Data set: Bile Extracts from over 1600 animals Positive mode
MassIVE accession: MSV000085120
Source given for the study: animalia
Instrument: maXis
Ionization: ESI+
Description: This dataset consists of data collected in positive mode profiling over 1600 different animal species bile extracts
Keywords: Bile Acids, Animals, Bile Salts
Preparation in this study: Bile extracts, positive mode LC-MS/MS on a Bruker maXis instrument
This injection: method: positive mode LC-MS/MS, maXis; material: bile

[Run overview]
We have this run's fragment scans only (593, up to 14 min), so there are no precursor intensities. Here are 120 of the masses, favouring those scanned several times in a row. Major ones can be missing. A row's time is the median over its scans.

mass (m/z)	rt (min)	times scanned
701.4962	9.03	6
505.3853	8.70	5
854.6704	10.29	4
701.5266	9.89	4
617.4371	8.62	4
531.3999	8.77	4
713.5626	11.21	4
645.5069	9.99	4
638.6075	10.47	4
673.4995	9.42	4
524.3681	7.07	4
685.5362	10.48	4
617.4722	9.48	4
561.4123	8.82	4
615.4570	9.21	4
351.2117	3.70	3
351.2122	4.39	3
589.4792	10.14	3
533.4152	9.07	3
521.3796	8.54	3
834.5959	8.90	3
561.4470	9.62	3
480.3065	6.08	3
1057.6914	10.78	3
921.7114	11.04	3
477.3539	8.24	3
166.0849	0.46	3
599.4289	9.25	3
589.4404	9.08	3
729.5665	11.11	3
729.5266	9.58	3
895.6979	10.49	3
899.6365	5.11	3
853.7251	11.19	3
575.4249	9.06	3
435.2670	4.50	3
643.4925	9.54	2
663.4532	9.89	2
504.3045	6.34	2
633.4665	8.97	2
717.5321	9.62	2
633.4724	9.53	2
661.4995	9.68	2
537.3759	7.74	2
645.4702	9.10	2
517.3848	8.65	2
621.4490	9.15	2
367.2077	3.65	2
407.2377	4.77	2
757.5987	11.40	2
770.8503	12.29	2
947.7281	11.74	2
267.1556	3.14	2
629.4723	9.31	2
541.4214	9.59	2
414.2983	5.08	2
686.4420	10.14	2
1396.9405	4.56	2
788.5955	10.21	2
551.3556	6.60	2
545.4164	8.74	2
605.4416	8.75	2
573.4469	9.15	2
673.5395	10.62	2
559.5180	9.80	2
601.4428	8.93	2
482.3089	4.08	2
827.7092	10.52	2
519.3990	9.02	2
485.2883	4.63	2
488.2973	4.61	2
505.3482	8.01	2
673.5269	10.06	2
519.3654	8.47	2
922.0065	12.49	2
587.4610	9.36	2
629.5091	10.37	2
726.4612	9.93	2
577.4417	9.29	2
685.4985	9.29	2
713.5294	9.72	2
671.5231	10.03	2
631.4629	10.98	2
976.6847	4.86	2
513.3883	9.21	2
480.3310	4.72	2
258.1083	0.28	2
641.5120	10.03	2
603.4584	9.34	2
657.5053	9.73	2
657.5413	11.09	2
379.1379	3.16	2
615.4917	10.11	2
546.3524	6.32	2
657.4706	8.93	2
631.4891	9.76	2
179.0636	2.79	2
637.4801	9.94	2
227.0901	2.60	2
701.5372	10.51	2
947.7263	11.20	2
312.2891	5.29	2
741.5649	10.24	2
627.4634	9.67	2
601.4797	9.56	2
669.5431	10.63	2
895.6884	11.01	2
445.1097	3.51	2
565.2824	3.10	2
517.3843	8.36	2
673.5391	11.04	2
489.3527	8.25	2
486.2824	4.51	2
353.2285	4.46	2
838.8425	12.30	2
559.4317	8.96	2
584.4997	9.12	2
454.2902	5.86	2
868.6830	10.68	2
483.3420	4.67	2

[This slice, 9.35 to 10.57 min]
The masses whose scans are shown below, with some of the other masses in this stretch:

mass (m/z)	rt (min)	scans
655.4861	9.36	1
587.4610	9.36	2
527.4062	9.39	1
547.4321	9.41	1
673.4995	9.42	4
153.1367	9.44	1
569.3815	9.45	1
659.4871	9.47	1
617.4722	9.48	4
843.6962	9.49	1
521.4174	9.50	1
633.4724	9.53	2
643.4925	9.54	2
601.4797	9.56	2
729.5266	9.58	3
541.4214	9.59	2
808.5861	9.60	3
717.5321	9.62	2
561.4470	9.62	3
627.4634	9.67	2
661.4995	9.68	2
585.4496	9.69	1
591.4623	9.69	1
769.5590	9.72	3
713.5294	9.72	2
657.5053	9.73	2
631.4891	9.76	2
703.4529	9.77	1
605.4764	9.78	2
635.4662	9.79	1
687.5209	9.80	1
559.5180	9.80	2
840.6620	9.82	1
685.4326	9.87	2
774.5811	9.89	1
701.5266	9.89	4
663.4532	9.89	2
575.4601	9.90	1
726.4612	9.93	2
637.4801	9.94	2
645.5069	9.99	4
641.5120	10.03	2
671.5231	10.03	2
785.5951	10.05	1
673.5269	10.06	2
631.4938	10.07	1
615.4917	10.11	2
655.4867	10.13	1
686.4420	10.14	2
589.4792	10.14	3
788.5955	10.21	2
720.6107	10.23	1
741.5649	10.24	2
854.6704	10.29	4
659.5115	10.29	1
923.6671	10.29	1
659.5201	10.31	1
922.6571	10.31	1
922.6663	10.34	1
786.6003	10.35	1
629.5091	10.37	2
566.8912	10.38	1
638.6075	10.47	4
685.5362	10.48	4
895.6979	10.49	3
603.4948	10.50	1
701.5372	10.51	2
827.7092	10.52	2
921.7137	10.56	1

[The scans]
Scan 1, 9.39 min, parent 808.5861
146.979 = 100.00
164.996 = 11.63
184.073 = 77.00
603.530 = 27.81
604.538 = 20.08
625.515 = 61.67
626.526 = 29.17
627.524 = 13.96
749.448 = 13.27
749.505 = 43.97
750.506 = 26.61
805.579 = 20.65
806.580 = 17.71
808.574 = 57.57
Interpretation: Ion formula C46H83NO8P+; adduct and structure open. Estimated probability 0.93.
Fragment ions:
  808.574 C46H83NO8P+ (precursor)
  750.506 C42H73NO8P+ (loss of C4H10)
  749.505 C43H74O8P+ (loss of C3H9N)
  604.538 C35H75NO4P+
  184.073 C5H15NO4P+

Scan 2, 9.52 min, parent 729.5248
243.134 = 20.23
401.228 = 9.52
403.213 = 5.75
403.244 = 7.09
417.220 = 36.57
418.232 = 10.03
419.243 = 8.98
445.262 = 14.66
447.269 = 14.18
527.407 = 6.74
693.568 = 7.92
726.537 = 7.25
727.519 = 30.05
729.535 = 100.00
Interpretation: Tentative composition C42H74NaO8+. Another ion of the same compound would help confirm this. Estimated probability 0.55.
Fragment ions:
  729.535 C42H74NaO8+ (precursor)
  417.220 C22H34NaO6+
  243.134 C14H20NaO2+

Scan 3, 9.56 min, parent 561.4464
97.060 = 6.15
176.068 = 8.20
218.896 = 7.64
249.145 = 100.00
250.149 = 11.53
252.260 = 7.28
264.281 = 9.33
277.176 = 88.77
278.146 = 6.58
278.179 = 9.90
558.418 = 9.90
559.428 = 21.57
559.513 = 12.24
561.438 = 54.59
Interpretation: Not annotated.

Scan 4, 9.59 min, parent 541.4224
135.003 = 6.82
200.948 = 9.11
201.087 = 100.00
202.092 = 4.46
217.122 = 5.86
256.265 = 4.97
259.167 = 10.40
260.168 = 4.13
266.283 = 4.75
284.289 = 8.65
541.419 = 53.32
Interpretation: Tentative composition C35H57O4+. Another ion of the same compound would help confirm this. Some main peaks are unassigned, so the spectrum may be mixed.

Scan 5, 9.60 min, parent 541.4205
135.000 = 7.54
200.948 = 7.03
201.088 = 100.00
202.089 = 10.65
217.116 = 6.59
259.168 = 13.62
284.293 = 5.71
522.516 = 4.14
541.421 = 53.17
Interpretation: Tentative composition C35H57O4+. Another ion of the same compound would help confirm this. Some main peaks are unassigned, so the spectrum may be mixed.

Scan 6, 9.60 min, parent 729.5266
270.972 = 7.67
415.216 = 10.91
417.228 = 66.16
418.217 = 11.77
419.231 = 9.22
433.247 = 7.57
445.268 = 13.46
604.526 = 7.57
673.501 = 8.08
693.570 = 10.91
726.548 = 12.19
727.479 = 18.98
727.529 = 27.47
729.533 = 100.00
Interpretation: Tentative composition C42H74NaO8+. Another ion of the same compound would help confirm this.

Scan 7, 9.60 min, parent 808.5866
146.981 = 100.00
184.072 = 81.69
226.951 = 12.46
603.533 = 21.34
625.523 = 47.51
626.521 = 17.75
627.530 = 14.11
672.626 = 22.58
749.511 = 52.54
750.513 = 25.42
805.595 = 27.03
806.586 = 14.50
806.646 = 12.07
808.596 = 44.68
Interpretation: Tentative composition C46H83NO8P+. Estimated probability 0.56.
Fragment ions:
  749.511 C43H74O8P+ (loss of C3H9N)
  626.521 C37H73NO4P+
  625.523 C41H69O4+
  603.533 C39H71O4+
  184.072 C5H15NO4P+

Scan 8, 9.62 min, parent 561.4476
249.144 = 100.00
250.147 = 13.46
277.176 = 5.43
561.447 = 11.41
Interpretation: Formula candidates: C30H61N2O7+ 0.12.

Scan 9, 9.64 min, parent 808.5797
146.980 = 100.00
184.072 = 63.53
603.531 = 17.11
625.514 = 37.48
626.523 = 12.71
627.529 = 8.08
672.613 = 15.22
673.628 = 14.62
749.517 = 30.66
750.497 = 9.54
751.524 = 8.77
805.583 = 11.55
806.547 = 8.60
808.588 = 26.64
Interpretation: Tentative composition C46H83NO8P+. Estimated probability 0.76.
Fragment ions:
  808.588 C46H83NO8P+ (precursor)
  751.524 C43H76O8P+ (loss of C3H7N)
  749.517 C43H74O8P+ (loss of C3H9N)
  184.072 C5H15NO4P+

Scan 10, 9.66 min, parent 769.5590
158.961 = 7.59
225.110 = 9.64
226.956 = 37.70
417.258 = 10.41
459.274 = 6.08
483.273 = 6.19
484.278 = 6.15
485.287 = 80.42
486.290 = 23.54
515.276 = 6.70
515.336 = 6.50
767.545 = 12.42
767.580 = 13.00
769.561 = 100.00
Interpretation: Tentative composition C43H79NO8P+.

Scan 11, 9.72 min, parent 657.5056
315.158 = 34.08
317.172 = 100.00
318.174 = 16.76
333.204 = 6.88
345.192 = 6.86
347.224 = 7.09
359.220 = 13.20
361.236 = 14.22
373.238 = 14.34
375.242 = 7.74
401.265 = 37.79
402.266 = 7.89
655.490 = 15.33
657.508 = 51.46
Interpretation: Tentative composition C39H70NaO6+. A better scan would help confirm this. Estimated probability 0.84.
Fragment ions:
  657.508 C39H70NaO6+ (precursor)
  401.265 C23H38NaO4+
  347.224 C21H31O4+

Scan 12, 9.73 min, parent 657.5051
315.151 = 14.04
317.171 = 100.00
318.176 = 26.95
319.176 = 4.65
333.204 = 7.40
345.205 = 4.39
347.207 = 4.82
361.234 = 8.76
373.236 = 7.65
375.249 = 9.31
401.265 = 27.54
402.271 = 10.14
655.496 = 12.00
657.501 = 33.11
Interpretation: Tentative composition C39H70NaO6+. A better scan would help confirm this. Estimated probability 0.84.
Fragment ions:
  401.265 C23H38NaO4+
  373.236 C21H34NaO4+
  317.171 C17H26NaO4+

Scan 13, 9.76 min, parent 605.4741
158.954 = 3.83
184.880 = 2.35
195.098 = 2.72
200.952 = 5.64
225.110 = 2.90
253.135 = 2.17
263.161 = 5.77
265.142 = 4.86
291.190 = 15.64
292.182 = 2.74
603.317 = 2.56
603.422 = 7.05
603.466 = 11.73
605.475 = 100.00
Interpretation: Tentative composition C35H66NaO6+. Another ion of the same compound would help confirm this.

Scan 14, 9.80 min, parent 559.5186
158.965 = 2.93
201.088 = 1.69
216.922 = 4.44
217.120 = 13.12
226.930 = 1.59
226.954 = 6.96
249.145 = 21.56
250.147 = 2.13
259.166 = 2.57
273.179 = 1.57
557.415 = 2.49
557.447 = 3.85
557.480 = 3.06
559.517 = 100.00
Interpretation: Likely inorganic or metal-containing ion. A better scan would help confirm this. Estimated probability 0.78.

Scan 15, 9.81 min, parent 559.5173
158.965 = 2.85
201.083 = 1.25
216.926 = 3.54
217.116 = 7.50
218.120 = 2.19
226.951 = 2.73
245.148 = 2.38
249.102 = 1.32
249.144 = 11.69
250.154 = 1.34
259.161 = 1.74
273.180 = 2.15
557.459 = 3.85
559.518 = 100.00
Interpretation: Likely inorganic or metal-containing ion. A better scan would help confirm this. Estimated probability 0.78.

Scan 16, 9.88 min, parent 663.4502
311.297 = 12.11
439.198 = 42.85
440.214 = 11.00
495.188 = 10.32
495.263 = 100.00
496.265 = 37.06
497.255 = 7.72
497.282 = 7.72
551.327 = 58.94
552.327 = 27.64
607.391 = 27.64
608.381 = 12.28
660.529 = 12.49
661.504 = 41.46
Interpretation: Likely Tris(2,4-di-tert-butylphenyl)phosphate, CC(C)(C)c1ccc(OP(=O)(Oc2ccc(C(C)(C)C)cc2C(C)(C)C)Oc2ccc(C(C)(C)C)cc2C(C)(C)C)c(C(C)(C)C)c1 (C42H63O4P, [M+H]+). Estimated probability 0.77.
Candidates for C42H63O4P [M+H]+, with the chance of each:
  Tris(2,4-di-tert-butylphenyl)phosphate, CC(C)(C)c1ccc(OP(=O)(Oc2ccc(C(C)(C)C)cc2C(C)(C)C)Oc2ccc(C(C)(C)C)cc2C(C)(C)C)c(C(C)(C)C)c1: 77%
  something else: 23%
Fragment ions:
  607.391 C38H56O4P+ (loss of C4H8)
  551.327 C34H48O4P+
  497.282 C30H42O4P+
  495.263 C30H40O4P+

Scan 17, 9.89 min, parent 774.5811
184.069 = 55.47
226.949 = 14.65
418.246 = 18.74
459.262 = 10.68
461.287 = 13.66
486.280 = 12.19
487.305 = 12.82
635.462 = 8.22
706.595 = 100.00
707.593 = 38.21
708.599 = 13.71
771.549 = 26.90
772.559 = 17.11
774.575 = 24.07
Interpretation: Tentative composition C43H83NO8P+. What was isolated is the M+2 isotope of that ion.

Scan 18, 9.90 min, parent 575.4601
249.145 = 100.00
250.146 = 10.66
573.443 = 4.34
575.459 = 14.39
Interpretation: Formula candidates: C31H63N2O7+ 0.14.

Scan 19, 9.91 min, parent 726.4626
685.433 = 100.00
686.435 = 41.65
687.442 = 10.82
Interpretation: Formula candidates: C35H68NO14+ 0.11.

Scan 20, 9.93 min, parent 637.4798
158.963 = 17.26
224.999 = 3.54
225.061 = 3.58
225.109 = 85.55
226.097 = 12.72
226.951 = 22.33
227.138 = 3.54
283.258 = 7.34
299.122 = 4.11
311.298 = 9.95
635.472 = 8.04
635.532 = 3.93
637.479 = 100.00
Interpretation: Tentative composition C39H66NaO5+.
Fragment ions:
  225.109 C10H18NaO4+

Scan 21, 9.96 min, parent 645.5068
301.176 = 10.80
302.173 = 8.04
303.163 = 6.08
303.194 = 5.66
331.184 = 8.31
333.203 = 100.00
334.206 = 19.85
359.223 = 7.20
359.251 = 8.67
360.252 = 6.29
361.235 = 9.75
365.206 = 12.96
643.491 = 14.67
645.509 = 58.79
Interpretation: Tentative composition C38H70NaO6+. Another ion of the same compound would help confirm this. Estimated probability 0.65.
Fragment ions:
  645.509 C38H70NaO6+ (precursor)
  361.235 C20H34NaO4+
  301.176 C17H26NaO3+

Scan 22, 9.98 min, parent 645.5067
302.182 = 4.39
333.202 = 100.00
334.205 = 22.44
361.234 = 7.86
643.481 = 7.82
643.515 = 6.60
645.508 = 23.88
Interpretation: Tentative composition C38H70NaO6+. Another ion of the same compound would help confirm this. Estimated probability 0.65.
Fragment ions:
  645.508 C38H70NaO6+ (precursor)
  361.234 C20H34NaO4+
  333.202 C18H30NaO4+

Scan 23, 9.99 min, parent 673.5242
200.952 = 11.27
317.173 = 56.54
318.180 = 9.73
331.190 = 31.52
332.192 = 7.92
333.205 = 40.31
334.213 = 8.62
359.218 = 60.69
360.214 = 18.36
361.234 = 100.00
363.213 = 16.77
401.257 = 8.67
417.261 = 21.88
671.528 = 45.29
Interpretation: Formula candidates: C37H74N2O6P+ 0.20.

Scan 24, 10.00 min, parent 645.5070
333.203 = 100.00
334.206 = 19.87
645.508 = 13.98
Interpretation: Tentative composition C38H70NaO6+. Another ion of the same compound would help confirm this. Estimated probability 0.56.

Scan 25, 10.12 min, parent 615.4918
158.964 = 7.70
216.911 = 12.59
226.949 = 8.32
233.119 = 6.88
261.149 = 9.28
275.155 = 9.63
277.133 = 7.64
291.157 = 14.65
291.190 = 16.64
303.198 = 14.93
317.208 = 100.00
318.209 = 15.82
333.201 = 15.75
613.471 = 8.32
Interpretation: Tentative composition C37H68NaO5+.
Fragment ions:
  333.201 C18H30NaO4+
  303.198 C19H27O3+
  291.190 C16H28NaO3+
  261.149 C16H21O3+

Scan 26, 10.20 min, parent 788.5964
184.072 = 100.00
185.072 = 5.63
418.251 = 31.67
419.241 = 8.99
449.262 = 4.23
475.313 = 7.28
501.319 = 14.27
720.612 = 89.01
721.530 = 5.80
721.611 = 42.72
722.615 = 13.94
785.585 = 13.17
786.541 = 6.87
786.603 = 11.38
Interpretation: Tentative composition C44H85NO8P+. What was isolated is the M+2 isotope of that ion.

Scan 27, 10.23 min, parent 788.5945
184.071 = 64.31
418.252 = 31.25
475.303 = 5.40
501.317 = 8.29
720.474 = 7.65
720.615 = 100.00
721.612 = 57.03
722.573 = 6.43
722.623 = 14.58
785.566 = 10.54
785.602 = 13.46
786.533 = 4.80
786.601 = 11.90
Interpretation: Tentative composition C44H85NO8P+. What was isolated is the M+2 isotope of that ion.

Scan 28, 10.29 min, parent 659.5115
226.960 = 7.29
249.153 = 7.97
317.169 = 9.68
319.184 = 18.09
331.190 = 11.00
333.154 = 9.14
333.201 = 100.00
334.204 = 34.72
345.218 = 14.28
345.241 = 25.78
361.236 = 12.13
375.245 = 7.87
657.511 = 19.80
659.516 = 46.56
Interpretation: Formula candidates: C36H72N2O6P+ 0.13.

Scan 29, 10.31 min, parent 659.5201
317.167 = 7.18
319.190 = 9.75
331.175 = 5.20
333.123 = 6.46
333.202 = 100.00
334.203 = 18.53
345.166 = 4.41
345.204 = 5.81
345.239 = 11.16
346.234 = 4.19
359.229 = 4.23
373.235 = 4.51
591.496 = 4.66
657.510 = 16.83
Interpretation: Formula candidates: C36H71N2O8+ 0.09.

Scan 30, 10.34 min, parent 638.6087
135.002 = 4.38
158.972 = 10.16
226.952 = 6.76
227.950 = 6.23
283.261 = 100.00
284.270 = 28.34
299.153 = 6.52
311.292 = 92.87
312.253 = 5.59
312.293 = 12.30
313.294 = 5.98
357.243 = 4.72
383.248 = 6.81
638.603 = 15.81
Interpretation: Tentative composition C40H80NO4+. Estimated probability 0.85.
Fragment ions:
  638.603 C40H80NO4+ (precursor)
  312.253 C18H34NO3+
  311.292 C20H39O2+
  283.261 C18H35O2+

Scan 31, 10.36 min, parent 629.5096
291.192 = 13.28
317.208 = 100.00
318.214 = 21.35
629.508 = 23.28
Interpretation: Tentative composition C38H70NaO5+. A better scan would help confirm this. Estimated probability 0.69.

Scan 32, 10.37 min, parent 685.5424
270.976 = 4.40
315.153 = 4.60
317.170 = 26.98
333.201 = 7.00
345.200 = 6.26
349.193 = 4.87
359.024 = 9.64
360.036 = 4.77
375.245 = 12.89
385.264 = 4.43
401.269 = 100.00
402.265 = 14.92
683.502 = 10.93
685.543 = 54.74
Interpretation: Tentative composition C41H74NaO6+. Another ion of the same compound would help confirm this. Estimated probability 0.65.
Fragment ions:
  685.543 C41H74NaO6+ (precursor)
  401.269 C23H38NaO4+
  345.200 C19H30NaO4+
  333.201 C18H30NaO4+
  317.170 C17H26NaO4+
  315.153 C17H24NaO4+

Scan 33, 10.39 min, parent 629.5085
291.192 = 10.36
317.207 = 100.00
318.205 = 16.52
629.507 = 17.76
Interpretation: Tentative composition C38H70NaO5+. A better scan would help confirm this. Estimated probability 0.69.
Fragment ions:
  629.507 C38H70NaO5+ (precursor)
  317.207 C18H30NaO3+

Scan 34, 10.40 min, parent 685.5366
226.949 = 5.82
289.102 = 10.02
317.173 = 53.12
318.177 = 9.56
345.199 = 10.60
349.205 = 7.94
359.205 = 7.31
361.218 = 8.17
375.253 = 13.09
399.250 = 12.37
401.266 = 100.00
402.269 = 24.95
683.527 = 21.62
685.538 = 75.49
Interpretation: Tentative composition C43H73O6+. Estimated probability 0.59.
Fragment ions:
  685.538 C43H73O6+ (precursor)
  401.266 C25H37O4+
  399.250 C25H35O4+
  375.253 C23H35O4+
  361.218 C25H29O2+
  317.173 C19H25O4+

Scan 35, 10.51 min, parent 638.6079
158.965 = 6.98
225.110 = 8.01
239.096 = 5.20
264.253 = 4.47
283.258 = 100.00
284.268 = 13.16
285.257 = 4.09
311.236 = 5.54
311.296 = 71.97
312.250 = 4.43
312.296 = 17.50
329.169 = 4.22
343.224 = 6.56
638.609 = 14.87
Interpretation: Tentative composition C40H80NO4+. Some main peaks are unassigned, so the spectrum may be mixed.

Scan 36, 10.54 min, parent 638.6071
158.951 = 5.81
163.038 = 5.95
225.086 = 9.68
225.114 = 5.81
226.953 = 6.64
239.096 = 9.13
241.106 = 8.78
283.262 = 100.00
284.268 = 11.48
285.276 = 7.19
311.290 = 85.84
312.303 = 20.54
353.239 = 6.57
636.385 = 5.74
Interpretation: Tentative composition C40H80NO4+. Estimated probability 0.85.
Fragment ions:
  285.276 C18H37O2+
  283.262 C18H35O2+

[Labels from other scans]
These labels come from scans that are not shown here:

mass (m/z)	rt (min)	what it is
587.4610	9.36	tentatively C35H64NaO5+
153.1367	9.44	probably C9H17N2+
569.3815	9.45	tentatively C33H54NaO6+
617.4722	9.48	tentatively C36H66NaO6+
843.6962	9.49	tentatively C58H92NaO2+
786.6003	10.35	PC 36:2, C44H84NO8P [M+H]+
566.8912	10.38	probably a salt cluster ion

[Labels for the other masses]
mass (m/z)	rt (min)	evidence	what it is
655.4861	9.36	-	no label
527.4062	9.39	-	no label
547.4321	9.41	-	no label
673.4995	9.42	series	likely an ethoxylated polymer, one of a series 44.026 Da apart in neutral mass
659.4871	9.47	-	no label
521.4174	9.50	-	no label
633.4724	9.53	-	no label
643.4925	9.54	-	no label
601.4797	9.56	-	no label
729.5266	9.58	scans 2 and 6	tentatively C42H74NaO8+
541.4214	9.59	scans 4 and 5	tentatively C35H57O4+ (the spectrum may be mixed), in a PEG-type series, so probably a contaminant
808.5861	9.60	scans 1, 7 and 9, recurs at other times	C46H83NO8P+ (perhaps background, or a peak's tail)
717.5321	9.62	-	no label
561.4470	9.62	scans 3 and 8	no label
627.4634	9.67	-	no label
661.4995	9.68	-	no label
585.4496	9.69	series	likely an ethoxylated polymer, one of a series 44.026 Da apart in neutral mass
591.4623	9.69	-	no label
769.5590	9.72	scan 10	perhaps an isotope peak of C43H79NO8P+
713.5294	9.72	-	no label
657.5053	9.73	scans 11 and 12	tentatively C39H70NaO6+
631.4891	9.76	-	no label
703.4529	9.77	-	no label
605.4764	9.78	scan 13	tentatively C35H66NaO6+
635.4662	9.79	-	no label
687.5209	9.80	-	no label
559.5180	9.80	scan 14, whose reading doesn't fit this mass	no label
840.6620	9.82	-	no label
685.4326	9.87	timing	probably [M+Na]+ of the molecule that gives 663.4532 (likely Tris(2,4-di-tert-butylphenyl)phosphate), usually a lab contaminant
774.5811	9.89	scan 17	perhaps an isotope peak of C43H83NO8P+
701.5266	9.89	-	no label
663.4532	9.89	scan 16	likely Tris(2,4-di-tert-butylphenyl)phosphate, C42H63O4P [M+H]+, usually a lab contaminant
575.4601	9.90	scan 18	no label
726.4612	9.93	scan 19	no label
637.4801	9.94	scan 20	tentatively C39H66NaO5+
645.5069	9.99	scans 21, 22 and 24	tentatively C38H70NaO6+
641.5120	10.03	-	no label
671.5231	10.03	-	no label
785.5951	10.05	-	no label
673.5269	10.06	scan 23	no label
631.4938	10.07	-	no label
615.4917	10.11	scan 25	tentatively C37H68NaO5+
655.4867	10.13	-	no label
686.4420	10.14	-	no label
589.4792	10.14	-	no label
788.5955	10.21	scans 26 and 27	perhaps an isotope peak of C44H85NO8P+
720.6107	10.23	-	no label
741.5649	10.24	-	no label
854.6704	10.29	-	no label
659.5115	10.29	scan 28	no label
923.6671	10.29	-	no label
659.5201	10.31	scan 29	no label
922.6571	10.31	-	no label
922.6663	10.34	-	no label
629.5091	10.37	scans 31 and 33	tentatively C38H70NaO5+
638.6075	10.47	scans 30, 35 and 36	tentatively C40H80NO4+
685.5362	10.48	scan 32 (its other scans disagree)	tentatively C41H74NaO6+
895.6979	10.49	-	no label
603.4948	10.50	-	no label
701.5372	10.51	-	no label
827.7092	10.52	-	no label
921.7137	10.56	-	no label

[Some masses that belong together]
- At 9.89 min, 2 masses probably come from one molecule, likely Tris(2,4-di-tert-butylphenyl)phosphate (C42H63O4P), usually a lab contaminant: 663.4532 [M+H]+ and 685.4326 [M+Na]+.